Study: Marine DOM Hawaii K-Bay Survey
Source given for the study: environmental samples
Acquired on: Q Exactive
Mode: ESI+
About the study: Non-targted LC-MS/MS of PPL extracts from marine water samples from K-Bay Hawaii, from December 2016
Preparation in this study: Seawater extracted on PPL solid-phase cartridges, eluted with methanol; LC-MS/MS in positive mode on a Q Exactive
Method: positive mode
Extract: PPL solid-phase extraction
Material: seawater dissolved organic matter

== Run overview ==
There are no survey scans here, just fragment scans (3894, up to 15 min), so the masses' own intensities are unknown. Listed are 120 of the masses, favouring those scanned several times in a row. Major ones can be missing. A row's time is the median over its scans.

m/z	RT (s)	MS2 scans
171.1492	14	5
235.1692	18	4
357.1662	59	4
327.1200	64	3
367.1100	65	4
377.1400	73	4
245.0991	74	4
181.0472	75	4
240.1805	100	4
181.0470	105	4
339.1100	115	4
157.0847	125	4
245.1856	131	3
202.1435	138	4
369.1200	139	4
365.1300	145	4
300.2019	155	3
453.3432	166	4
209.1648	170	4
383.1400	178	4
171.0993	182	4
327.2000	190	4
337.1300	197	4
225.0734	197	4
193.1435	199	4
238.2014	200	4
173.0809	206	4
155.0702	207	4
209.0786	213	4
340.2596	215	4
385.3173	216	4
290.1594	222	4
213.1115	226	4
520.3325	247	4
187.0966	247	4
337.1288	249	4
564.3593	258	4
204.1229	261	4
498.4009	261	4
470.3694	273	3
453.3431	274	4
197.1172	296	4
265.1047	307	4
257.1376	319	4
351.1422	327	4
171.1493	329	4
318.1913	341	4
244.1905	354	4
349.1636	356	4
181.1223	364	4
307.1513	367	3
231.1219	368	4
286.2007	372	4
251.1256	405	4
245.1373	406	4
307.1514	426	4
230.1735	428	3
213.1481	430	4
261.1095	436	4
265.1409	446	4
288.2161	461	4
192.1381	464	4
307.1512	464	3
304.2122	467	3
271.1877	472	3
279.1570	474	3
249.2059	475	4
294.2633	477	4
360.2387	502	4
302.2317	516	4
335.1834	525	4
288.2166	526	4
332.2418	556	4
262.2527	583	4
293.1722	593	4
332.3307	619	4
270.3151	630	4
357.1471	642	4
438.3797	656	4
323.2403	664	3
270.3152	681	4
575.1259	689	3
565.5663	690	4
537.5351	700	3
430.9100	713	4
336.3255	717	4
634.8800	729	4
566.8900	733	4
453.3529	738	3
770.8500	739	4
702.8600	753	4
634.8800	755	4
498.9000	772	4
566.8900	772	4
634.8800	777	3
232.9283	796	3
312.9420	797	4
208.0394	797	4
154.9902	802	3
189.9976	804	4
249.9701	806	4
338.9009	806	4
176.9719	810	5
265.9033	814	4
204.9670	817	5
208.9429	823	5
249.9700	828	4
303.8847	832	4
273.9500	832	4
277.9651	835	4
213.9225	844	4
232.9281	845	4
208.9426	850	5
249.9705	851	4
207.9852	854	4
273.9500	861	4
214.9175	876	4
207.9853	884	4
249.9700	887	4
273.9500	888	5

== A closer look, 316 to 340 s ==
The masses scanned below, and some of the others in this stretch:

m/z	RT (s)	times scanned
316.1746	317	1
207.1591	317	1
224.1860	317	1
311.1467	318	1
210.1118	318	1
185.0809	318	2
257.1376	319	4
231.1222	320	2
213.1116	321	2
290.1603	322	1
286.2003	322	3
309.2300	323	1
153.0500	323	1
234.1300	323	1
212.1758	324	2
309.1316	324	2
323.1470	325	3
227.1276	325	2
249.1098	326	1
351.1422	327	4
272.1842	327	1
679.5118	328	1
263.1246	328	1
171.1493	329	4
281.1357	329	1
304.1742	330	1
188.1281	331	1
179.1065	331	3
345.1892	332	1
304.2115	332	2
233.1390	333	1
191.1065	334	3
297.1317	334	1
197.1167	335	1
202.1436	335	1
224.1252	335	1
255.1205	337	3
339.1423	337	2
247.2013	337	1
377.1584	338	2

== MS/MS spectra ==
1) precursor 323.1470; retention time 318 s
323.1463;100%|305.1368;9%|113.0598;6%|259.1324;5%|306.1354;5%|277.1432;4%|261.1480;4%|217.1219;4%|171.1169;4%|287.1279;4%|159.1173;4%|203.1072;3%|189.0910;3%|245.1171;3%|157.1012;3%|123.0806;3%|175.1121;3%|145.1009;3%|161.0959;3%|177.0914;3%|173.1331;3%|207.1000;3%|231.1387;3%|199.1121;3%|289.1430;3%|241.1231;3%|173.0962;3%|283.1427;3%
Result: Losses from the precursor: H2O to 305.1368, CH2O2 + H2O to 259.1324. Candidate ion formulas, none certain: C17H23O6+ 0.75. The first would be C17H22O6 as [M+H]+. If C17H23O6+: fragments: 305.1368 C17H21O5+, 287.1279 C17H19O4+, 277.1432 C16H21O4+, 261.1480 C16H21O3+, 259.1324 C16H19O3+, 245.1171 C15H17O3+, 241.1231 C16H17O2+, 231.1387 C15H19O2+, 217.1219 C14H17O2+, 203.1072 C13H15O2+, 199.1121 C14H15O+, 189.0910 C12H13O2+, 177.0914 C11H13O2+, 175.1121 C12H15O+, 173.1331 C13H17+, 173.0962 C12H13O+, 171.1169 C13H15+, 161.0959 C11H13O+, 159.1173 C12H15+, 157.1012 C12H13+, 145.1009 C11H13+, 123.0806 C8H11O+, 113.0598 C6H9O2+. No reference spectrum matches. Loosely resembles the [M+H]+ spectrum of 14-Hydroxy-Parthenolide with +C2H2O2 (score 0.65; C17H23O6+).

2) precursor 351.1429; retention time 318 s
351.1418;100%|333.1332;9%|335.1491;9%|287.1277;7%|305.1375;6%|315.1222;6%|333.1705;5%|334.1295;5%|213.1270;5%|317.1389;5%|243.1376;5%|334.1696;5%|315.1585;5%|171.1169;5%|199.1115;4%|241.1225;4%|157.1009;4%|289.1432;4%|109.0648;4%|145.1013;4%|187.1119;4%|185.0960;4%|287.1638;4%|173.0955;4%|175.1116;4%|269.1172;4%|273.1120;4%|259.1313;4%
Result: C18H23O7+; most likely C18H22O7 as [M+H]+. No structure assigned. This scan alone may not settle the call. Confidence 0.85.
Fragment ions:
  109.0648 C7H9O+
  145.1013 C11H13+
  157.1009 C12H13+ loss of C6H10O7
  171.1169 C13H15+ loss of C5H8O7
  173.0955 C12H13O+ loss of C6H10O6
  175.1116 C12H15O+ loss of C6H8O6
  185.0960 C13H13O+ loss of C5H10O6
  187.1119 C13H15O+ loss of C5H8O6
  199.1115 C14H15O+ loss of C4H8O6
  213.1270 C15H17O+ loss of C3H6O6
  241.1225 C16H17O2+ loss of C2H6O5
  243.1376 C16H19O2+ loss of C2H4O5
  269.1172 C17H17O3+
  273.1120 C16H17O4+ loss of C2H6O3
  287.1277 C17H19O4+ loss of CH2O2 + H2O
  289.1432 C17H21O4+ loss of CH2O3
  305.1375 C17H21O5+ loss of CH2O2
  315.1222 C18H19O5+ loss of 2 H2O
  333.1332 C18H21O6+ loss of H2O
  351.1418 precursor
Chance of each structure for C18H22O7 [M+H]+:
  CCc1oc(=O)cc2c1CC1OC(=O)C3(C)C(O)C(O)C(O)C2(C)C13, p=0.07
  CC1C(=O)OC2CC34C5CC(C(C)(C)C)C3C(=O)OC4(C(=O)O5)C21O, p=0.04
  CC(O)C1OC(=O)C=C2C3(C)C(O)CCC4(C)C(=O)OC(C43)C3OC213, p=0.03
  not listed, p=0.86

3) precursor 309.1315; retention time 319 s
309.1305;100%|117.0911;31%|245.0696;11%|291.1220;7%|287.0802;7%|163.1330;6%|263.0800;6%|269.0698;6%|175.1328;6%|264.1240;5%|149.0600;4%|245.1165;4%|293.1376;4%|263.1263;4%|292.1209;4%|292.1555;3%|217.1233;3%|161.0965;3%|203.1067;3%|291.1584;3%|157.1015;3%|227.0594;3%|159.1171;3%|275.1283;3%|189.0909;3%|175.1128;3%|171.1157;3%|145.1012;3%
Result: Losses from the precursor: H2O to 291.1220, CH2O2 to 263.1263, CH2O2 + H2O to 245.1165. Fragments with one fitting formula: 163.1330 C8H19O3+, 159.1171 C12H15+, 157.1015 C12H13+, 145.1012 C11H13+. No formula scored well. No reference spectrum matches.

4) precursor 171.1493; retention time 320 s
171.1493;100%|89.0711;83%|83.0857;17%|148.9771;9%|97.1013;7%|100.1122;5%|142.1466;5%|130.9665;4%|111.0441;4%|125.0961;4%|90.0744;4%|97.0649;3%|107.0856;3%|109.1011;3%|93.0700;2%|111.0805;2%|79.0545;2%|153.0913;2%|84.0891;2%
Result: C9H19N2O+; most likely C9H18N2O as [M+H]+. No structure assigned. Confidence 0.88.
Fragment ions:
  83.0857 C6H11+ loss of C3H8N2O
  89.0711 C3H9N2O+ loss of C6H10
  97.0649 C6H9O+ loss of C3H10N2
  97.1013 C7H13+ loss of C2H6N2O
  100.1122 C6H14N+ loss of C3H5NO
  125.0961 C8H13O+ loss of CH6N2
  171.1493 precursor
Chance of each structure for C9H18N2O [M+H]+:
  3-Cyclohexyl-1,1-dimethylurea, CN(C)C(=O)NC1CCCCC1, p=0.24
  1-Cyclohexyl-3-ethylurea, CCNC(=O)NC1CCCCC1, p=0.05
  not listed, p=0.71

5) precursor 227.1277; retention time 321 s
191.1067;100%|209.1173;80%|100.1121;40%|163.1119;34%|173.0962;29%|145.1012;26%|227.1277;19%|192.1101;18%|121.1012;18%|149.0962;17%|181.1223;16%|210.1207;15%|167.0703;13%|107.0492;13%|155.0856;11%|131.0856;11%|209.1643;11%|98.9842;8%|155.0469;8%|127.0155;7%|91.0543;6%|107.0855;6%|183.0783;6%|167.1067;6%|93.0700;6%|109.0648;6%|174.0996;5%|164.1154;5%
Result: C12H19O4+; most likely C12H18O4 as [M+H]+. No structure assigned. Confidence 0.92.
Fragment ions:
  91.0543 C7H7+ loss of C5H12O4
  93.0700 C7H9+ loss of C5H10O4
  107.0492 C7H7O+ loss of C5H12O3
  107.0855 C8H11+ loss of C4H8O4
  109.0648 C7H9O+ loss of C5H10O3
  121.1012 C9H13+ loss of C3H6O4
  131.0856 C10H11+
  145.1012 C11H13+
  149.0962 C10H13O+ loss of C2H6O3
  155.0856 C12H11+
  163.1119 C11H15O+ loss of CH2O2 + H2O
  167.0703 C9H11O3+ loss of C3H8O
  167.1067 C10H15O2+ loss of C2H4O2
  173.0962 C12H13O+ loss of 3 H2O
  181.1223 C11H17O2+ loss of CH2O2
  191.1067 C12H15O2+ loss of 2 H2O
  209.1173 C12H17O3+ loss of H2O
  227.1277 precursor

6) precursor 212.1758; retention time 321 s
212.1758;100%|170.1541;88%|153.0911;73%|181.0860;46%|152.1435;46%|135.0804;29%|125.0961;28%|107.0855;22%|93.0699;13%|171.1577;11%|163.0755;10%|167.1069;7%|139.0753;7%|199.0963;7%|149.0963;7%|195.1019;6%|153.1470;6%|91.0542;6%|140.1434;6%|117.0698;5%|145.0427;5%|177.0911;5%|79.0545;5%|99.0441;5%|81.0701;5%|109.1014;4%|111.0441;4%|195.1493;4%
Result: Tentative composition C11H22N3O+. Confidence 0.75.
Fragment ions:
  79.0545 C6H7+ loss of C5H15N3O
  81.0701 C6H9+ loss of C5H13N3O
  91.0542 C7H7+
  93.0699 C7H9+ loss of C4H13N3O
  107.0855 C8H11+ loss of C3H11N3O
  109.1014 C8H13+ loss of C3H9N3O
  125.0961 C8H13O+ loss of C3H9N3
  140.1434 C9H18N+ loss of C2H4N2O
  152.1435 C10H18N+ loss of CH4N2O
  170.1541 C10H20NO+ loss of CH2N2
  195.1493 C11H19N2O+ loss of NH3
  212.1758 precursor

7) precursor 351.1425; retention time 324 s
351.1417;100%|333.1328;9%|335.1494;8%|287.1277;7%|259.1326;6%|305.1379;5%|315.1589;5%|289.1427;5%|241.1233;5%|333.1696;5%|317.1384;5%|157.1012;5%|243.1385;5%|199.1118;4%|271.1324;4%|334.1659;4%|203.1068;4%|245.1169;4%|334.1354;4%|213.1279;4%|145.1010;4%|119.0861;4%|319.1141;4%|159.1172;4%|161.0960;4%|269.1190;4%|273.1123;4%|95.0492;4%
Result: C18H23O7+; most likely C18H22O7 as [M+H]+. No structure assigned. Confidence 0.85.
Fragment ions:
  95.0492 C6H7O+
  119.0861 C9H11+
  145.1010 C11H13+
  157.1012 C12H13+ loss of C6H10O7
  159.1172 C12H15+ loss of C6H8O7
  161.0960 C11H13O+ loss of C7H10O6
  199.1118 C14H15O+ loss of C4H8O6
  203.1068 C13H15O2+ loss of C5H8O5
  213.1279 C15H17O+ loss of C3H6O6
  241.1233 C16H17O2+ loss of C2H6O5
  243.1385 C16H19O2+ loss of C2H4O5
  245.1169 C15H17O3+ loss of C3H6O4
  259.1326 C16H19O3+ loss of C2H4O4
  269.1190 C17H17O3+
  271.1324 C17H19O3+ loss of CH4O4
  273.1123 C16H17O4+ loss of C2H6O3
  287.1277 C17H19O4+ loss of CH2O2 + H2O
  289.1427 C17H21O4+ loss of CH2O3
  305.1379 C17H21O5+ loss of CH2O2
  333.1328 C18H21O6+ loss of H2O
  351.1417 precursor

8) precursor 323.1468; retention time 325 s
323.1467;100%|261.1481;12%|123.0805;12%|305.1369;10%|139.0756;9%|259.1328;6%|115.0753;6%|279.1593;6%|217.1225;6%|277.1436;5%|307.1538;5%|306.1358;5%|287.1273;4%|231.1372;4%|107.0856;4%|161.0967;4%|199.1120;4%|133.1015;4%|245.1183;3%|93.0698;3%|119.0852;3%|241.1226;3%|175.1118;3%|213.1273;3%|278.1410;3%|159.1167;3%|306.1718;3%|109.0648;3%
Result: Losses from the precursor: H2O to 305.1369. Fragments with one fitting formula: 159.1167 C12H15+, 133.1015 C10H13+, 119.0852 C9H11+, 107.0856 C8H11+, 93.0698 C7H9+. No formula scored well. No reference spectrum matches.

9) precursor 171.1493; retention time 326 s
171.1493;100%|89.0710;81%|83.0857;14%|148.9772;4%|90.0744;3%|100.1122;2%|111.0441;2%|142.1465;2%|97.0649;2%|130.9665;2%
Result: C9H19N2O+; most likely C9H18N2O as [M+H]+. No structure assigned. Confidence 0.88.
Fragment ions:
  83.0857 C6H11+ loss of C3H8N2O
  89.0710 C3H9N2O+ loss of C6H10
  171.1493 precursor
Chance of each structure for C9H18N2O [M+H]+:
  3-Cyclohexyl-1,1-dimethylurea, CN(C)C(=O)NC1CCCCC1, p=0.24
  1-Cyclohexyl-3-ethylurea, CCNC(=O)NC1CCCCC1, p=0.05
  not listed, p=0.71

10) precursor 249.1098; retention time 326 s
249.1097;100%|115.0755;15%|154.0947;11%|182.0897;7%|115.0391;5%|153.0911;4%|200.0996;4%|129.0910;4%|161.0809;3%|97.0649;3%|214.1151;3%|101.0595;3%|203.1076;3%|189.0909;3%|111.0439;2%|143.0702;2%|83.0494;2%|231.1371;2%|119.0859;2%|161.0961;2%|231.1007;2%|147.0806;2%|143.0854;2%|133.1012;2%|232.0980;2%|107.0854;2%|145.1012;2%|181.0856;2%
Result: Comes out with scan 5, and together they fit one molecule, C12H18O4, as [M+H]+ there and [M+Na]+ here. The ion is then C12H18NaO4+.
Fragment ions:
  83.0494 C5H7O+ loss of C7H11NaO3
  97.0649 C6H9O+ loss of C6H9NaO3
  101.0595 C5H9O2+ loss of C7H9NaO2
  107.0854 C8H11+ loss of C4H7NaO4
  111.0439 C6H7O2+ loss of C6H11NaO2
  115.0391 C5H7O3+ loss of C7H11NaO
  115.0755 C6H11O2+ loss of C6H7NaO2
  119.0859 C9H11+ loss of C3H7NaO4
  129.0910 C7H13O2+ loss of C5H5NaO2
  133.1012 C10H13+ loss of C2H5NaO4
  143.0702 C7H11O3+ loss of C5H7NaO
  143.0854 C11H11+
  145.1012 C11H13+
  147.0806 C10H11O+
  153.0911 C9H13O2+ loss of C3H5NaO2
  161.0809 C7H13O4+ loss of C5H5Na
  161.0961 C11H13O+
  181.0856 C10H13O3+ loss of C2H5NaO
  189.0909 C12H13O2+
  231.1007 C12H16NaO3+ loss of H2O
  249.1097 precursor

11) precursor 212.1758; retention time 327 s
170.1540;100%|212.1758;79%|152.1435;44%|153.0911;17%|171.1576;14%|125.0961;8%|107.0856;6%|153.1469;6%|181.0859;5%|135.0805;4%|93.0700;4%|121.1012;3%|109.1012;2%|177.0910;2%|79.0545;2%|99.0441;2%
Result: Tentative composition C11H22N3O+. Confidence 0.75.
Fragment ions:
  107.0856 C8H11+ loss of C3H11N3O
  125.0961 C8H13O+ loss of C3H9N3
  152.1435 C10H18N+ loss of CH4N2O
  170.1540 C10H20NO+ loss of CH2N2
  212.1758 precursor

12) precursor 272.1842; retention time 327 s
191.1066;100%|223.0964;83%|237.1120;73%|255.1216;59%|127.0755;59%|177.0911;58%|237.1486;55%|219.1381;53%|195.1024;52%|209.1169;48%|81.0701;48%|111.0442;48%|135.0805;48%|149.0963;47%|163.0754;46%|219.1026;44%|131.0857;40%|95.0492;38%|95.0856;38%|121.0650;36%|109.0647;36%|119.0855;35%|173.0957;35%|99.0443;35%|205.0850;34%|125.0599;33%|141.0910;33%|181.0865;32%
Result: Fragments with one fitting formula: 125.0599 C7H9O2+, 99.0443 C5H7O2+, 95.0856 C7H11+, 81.0701 C6H9+. No formula scored well. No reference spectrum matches.

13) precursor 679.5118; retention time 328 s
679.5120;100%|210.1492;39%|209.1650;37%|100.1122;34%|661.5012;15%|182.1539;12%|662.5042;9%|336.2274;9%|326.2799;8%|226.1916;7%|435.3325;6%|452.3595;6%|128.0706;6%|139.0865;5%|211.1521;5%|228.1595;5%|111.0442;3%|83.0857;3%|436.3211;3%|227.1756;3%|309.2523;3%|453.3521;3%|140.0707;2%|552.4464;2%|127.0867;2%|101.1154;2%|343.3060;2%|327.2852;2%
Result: Tentatively O=C1CCCCC(=O)NCCCCCCNC(=O)CCCCC(=O)NCCCCCCNC(=O)CCCCC(=O)NCCCCCCN1 or a related isomer (C36H66N6O6, [M+H]+). Confidence 0.51. Class: Lactams.
Fragment ions:
  83.0857 C6H11+
  100.1122 C6H14N+
  111.0442 C6H7O2+
  127.0867 C6H11N2O+
  128.0706 C6H10NO2+
  139.0865 C7H11N2O+
  140.0707 C7H10NO2+
  182.1539 C11H20NO+
  209.1650 C12H21N2O+
  210.1492 C12H20NO2+
  226.1916 C12H24N3O+
  227.1756 C12H23N2O2+
  228.1595 C12H22NO3+
  326.2799 C18H36N3O2+
  336.2274 C18H30N3O3+
  343.3060 C18H39N4O2+
  435.3325 C24H43N4O3+
  452.3595 C24H46N5O3+
  552.4464 C30H58N5O4+ loss of C6H9NO2
  661.5012 C36H65N6O5+ loss of H2O
  679.5120 precursor
Chance of each structure for C36H66N6O6 [M+H]+:
  O=C1CCCCC(=O)NCCCCCCNC(=O)CCCCC(=O)NCCCCCCNC(=O)CCCCC(=O)NCCCCCCN1, p=0.35
  not listed, p=0.65

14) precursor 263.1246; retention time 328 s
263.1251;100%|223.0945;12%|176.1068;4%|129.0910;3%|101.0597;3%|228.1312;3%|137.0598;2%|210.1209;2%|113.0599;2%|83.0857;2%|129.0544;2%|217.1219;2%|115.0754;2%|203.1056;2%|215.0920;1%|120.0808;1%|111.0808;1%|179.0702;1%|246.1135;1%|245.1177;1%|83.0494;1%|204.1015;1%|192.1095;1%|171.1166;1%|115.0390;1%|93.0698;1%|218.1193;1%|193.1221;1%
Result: Fragments with one fitting formula: 115.0390 C5H7O3+, 113.0599 C6H9O2+, 111.0808 C7H11O+, 93.0698 C7H9+, 83.0857 C6H11+, 83.0494 C5H7O+. No formula scored well. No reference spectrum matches.

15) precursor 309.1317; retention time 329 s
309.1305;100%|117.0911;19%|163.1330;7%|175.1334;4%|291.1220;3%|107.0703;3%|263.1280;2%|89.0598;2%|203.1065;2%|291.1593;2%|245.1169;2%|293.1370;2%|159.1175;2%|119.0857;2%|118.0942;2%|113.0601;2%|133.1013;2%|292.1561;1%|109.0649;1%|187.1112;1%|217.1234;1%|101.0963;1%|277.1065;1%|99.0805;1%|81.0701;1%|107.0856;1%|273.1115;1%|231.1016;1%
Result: Losses from the precursor: H2O to 291.1220. Candidate ion formulas, none certain: C16H21O6+ 0.81. The first would be C16H20O6 as [M+H]+. If C16H21O6+: peaks explained: 291.1220 C16H19O5+, 277.1065 C15H17O5+, 273.1115 C16H17O4+, 263.1280 C15H19O4+, 245.1169 C15H17O3+, 231.1016 C14H15O3+, 217.1234 C14H17O2+, 203.1065 C13H15O2+, 187.1112 C13H15O+, 159.1175 C12H15+, 133.1013 C10H13+, 119.0857 C9H11+, 117.0911 C6H13O2+, 113.0601 C6H9O2+, 109.0649 C7H9O+, 107.0856 C8H11+, 107.0703 C4H11O3+, 101.0963 C6H13O+, 99.0805 C6H11O+, 89.0598 C4H9O2+, 81.0701 C6H9+. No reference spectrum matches.

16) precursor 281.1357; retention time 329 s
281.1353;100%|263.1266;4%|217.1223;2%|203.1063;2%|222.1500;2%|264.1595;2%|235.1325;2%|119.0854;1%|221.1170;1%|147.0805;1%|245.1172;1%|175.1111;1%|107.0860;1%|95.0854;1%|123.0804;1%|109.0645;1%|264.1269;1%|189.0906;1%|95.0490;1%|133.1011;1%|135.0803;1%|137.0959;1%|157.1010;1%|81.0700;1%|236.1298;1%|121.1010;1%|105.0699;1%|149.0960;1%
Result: Tentative composition C13H22NaO5+. Confidence 0.57.
Fragment ions:
  81.0700 C6H9+
  95.0490 C6H7O+ loss of C7H15NaO4
  95.0854 C7H11+ loss of C6H11NaO5
  105.0699 C8H9+
  107.0860 C8H11+ loss of C5H11NaO5
  109.0645 C7H9O+ loss of C6H13NaO4
  119.0854 C9H11+
  121.1010 C9H13+ loss of C4H9NaO5
  123.0804 C8H11O+ loss of C5H11NaO4
  133.1011 C10H13+
  135.0803 C9H11O+
  137.0959 C9H13O+ loss of C4H9NaO4
  147.0805 C10H11O+
  149.0960 C10H13O+
  157.1010 C12H13+
  175.1111 C12H15O+
  189.0906 C12H13O2+
  203.1063 C13H15O2+
  221.1170 C13H17O3+
  263.1266 C13H20NaO4+ loss of H2O
  281.1353 precursor

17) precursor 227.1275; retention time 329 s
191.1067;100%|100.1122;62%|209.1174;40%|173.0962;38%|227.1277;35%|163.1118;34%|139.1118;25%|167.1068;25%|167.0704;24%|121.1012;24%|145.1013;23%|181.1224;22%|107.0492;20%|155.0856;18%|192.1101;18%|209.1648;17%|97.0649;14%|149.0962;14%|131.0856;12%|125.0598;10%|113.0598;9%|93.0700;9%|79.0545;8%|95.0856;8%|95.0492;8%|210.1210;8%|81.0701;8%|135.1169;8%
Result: C12H19O4+; most likely C12H18O4 as [M+H]+. No structure assigned. Confidence 0.92.
Fragment ions:
  79.0545 C6H7+ loss of C6H12O4
  81.0701 C6H9+ loss of C6H10O4
  93.0700 C7H9+ loss of C5H10O4
  95.0492 C6H7O+ loss of C6H12O3
  95.0856 C7H11+ loss of C5H8O4
  97.0649 C6H9O+ loss of C6H10O3
  107.0492 C7H7O+ loss of C5H12O3
  113.0598 C6H9O2+ loss of C6H10O2
  121.1012 C9H13+ loss of C3H6O4
  125.0598 C7H9O2+ loss of C5H10O2
  131.0856 C10H11+
  135.1169 C10H15+ loss of C2H4O4
  139.1118 C9H15O+ loss of C3H4O3
  145.1013 C11H13+
  149.0962 C10H13O+ loss of C2H6O3
  155.0856 C12H11+
  163.1118 C11H15O+ loss of CH2O2 + H2O
  167.0704 C9H11O3+ loss of C3H8O
  167.1068 C10H15O2+ loss of C2H4O2
  173.0962 C12H13O+ loss of 3 H2O
  181.1224 C11H17O2+ loss of CH2O2
  191.1067 C12H15O2+ loss of 2 H2O
  209.1174 C12H17O3+ loss of H2O
  227.1277 precursor

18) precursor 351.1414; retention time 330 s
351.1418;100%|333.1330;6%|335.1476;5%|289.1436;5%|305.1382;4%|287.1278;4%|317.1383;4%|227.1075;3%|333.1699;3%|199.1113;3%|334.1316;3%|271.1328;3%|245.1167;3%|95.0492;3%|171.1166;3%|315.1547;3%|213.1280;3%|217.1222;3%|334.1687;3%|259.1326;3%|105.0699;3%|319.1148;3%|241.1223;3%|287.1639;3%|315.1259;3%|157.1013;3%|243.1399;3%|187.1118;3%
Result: C18H23O7+; most likely C18H22O7 as [M+H]+. No structure assigned. Confidence 0.92.
Fragment ions:
  95.0492 C6H7O+
  105.0699 C8H9+
  157.1013 C12H13+ loss of C6H10O7
  171.1166 C13H15+ loss of C5H8O7
  187.1118 C13H15O+ loss of C5H8O6
  199.1113 C14H15O+ loss of C4H8O6
  213.1280 C15H17O+ loss of C3H6O6
  217.1222 C14H17O2+ loss of C4H6O5
  227.1075 C15H15O2+ loss of C3H8O5
  241.1223 C16H17O2+ loss of C2H6O5
  245.1167 C15H17O3+ loss of C3H6O4
  259.1326 C16H19O3+ loss of C2H4O4
  271.1328 C17H19O3+ loss of CH4O4
  287.1278 C17H19O4+ loss of CH2O2 + H2O
  289.1436 C17H21O4+ loss of CH2O3
  305.1382 C17H21O5+ loss of CH2O2
  333.1330 C18H21O6+ loss of H2O
  351.1418 precursor

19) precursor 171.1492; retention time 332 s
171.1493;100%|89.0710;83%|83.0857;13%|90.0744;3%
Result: C9H19N2O+; most likely C9H18N2O as [M+H]+. No structure assigned. Confidence 0.92.
Fragment ions:
  83.0857 C6H11+ loss of C3H8N2O
  89.0710 C3H9N2O+ loss of C6H10
  171.1493 precursor
Chance of each structure for C9H18N2O [M+H]+:
  2-amino-N-cyclohexylpropanamide, CC(N)C(=O)NC1CCCCC1, p=0.06
  2-(methylamino)-N-(1-methylcyclopentyl)acetamide, CNCC(=O)NC1(C)CCCC1, p=0.04
  1-Cyclohexyl-3-ethylurea, CCNC(=O)NC1CCCCC1, p=0.04
  not listed, p=0.86

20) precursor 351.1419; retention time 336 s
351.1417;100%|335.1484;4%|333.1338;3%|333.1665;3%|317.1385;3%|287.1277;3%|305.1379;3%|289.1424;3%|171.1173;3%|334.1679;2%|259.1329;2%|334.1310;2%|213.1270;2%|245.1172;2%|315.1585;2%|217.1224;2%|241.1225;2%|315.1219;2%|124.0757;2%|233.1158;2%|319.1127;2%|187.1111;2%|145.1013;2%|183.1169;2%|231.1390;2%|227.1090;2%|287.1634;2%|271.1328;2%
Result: C18H23O7+; most likely C18H22O7 as [M+H]+. No structure assigned. Confidence 0.83.
Fragment ions:
  145.1013 C11H13+
  171.1173 C13H15+ loss of C5H8O7
  183.1169 C14H15+ loss of C4H8O7
  187.1111 C13H15O+ loss of C5H8O6
  213.1270 C15H17O+ loss of C3H6O6
  217.1224 C14H17O2+ loss of C4H6O5
  231.1390 C15H19O2+ loss of C3H4O5
  241.1225 C16H17O2+ loss of C2H6O5
  245.1172 C15H17O3+ loss of C3H6O4
  259.1329 C16H19O3+ loss of C2H4O4
  271.1328 C17H19O3+ loss of CH4O4
  287.1277 C17H19O4+ loss of CH2O2 + H2O
  289.1424 C17H21O4+ loss of CH2O3
  305.1379 C17H21O5+ loss of CH2O2
  315.1219 C18H19O5+ loss of 2 H2O
  333.1338 C18H21O6+ loss of H2O
  351.1417 precursor

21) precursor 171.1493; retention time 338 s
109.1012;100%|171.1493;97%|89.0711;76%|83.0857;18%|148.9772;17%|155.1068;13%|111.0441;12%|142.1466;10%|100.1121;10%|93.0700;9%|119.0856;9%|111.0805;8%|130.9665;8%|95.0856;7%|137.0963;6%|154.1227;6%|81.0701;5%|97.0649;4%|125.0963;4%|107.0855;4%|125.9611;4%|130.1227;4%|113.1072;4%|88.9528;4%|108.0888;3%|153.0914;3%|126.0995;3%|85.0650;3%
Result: C9H19N2O+; most likely C9H18N2O as [M+H]+. No structure assigned. Confidence 0.93.
Fragment ions:
  81.0701 C6H9+ loss of C3H10N2O
  83.0857 C6H11+ loss of C3H8N2O
  89.0711 C3H9N2O+ loss of C6H10
  93.0700 C7H9+
  95.0856 C7H11+ loss of C2H8N2O
  97.0649 C6H9O+ loss of C3H10N2
  100.1121 C6H14N+ loss of C3H5NO
  107.0855 C8H11+
  109.1012 C8H13+ loss of CH6N2O
  111.0805 C7H11O+ loss of C2H8N2
  125.0963 C8H13O+ loss of CH6N2
  154.1227 C9H16NO+ loss of NH3
  171.1493 precursor

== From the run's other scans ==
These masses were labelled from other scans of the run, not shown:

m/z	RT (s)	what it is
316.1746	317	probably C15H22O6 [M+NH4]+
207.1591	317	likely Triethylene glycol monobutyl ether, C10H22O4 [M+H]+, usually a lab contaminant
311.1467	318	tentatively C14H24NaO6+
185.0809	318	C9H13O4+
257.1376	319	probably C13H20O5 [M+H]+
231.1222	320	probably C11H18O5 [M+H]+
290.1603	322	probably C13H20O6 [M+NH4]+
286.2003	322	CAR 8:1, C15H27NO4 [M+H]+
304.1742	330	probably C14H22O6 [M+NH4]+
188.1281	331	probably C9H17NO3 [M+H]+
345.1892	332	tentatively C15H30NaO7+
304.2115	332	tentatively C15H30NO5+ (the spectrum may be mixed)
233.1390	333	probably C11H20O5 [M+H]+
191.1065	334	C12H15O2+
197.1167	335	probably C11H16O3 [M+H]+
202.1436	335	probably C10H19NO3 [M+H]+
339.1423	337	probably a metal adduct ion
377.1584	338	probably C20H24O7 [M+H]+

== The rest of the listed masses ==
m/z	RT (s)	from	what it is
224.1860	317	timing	probably [M+NH4]+ of the molecule that gives 207.1591 (likely Triethylene glycol monobutyl ether), usually a lab contaminant
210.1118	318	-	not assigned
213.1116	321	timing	probably [M+H-H2O]+ of the molecule that gives 231.1222 (C11H18O5)
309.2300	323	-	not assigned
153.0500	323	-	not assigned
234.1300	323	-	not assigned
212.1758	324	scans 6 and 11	tentatively C11H22N3O+
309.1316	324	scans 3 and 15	not assigned
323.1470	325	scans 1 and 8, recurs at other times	not assigned (perhaps background, or a peak's tail)
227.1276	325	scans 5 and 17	probably C12H18O4 [M+H]+
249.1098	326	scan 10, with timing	probably [M+Na]+ of the molecule that gives 227.1276 (C12H18O4)
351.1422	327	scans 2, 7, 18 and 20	probably C18H22O7 [M+H]+
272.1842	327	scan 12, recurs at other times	not assigned (perhaps background, or a peak's tail)
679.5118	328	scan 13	tentatively O=C1CCCCC(=O)NCCCCCCNC(=O)CCCCC(=O)NCCCCCCNC(=O)CCCCC(=O)NCCCCCCN1 or an isomer, C36H66N6O6 [M+H]+, usually a lab contaminant
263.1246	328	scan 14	not assigned
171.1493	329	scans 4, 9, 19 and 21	probably C9H18N2O [M+H]+
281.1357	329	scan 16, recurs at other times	tentatively C13H22NaO5+ (perhaps background, or a peak's tail)
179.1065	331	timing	probably [M+H-H2O]+ of the molecule that gives 197.1167 (C11H16O3)
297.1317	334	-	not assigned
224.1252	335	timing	probably [M+Na]+ of the molecule that gives 202.1436 (C10H19NO3)
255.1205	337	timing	probably [M+Na]+ of the molecule that gives 233.1390 (C11H20O5)
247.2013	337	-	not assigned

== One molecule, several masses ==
- At 317 s, 2 masses probably come from one molecule, likely Triethylene glycol monobutyl ether (C10H22O4), usually a lab contaminant: 207.1591 [M+H]+ and 224.1860 [M+NH4]+.
- At 320 s, 2 masses probably come from one molecule, C11H18O5: 231.1222 [M+H]+ and 213.1116 [M+H-H2O]+.
- At 325 s, 2 masses probably come from one molecule, C12H18O4: 227.1276 [M+H]+ and 249.1098 [M+Na]+.
- At 333 s, 2 masses probably come from one molecule, C11H20O5: 233.1390 [M+H]+ and 255.1205 [M+Na]+.
- At 335 s, 2 masses probably come from one molecule, C11H16O3: 197.1167 [M+H]+ and 179.1065 [M+H-H2O]+.
- At 335 s, 2 masses probably come from one molecule, C10H19NO3: 202.1436 [M+H]+ and 224.1252 [M+Na]+.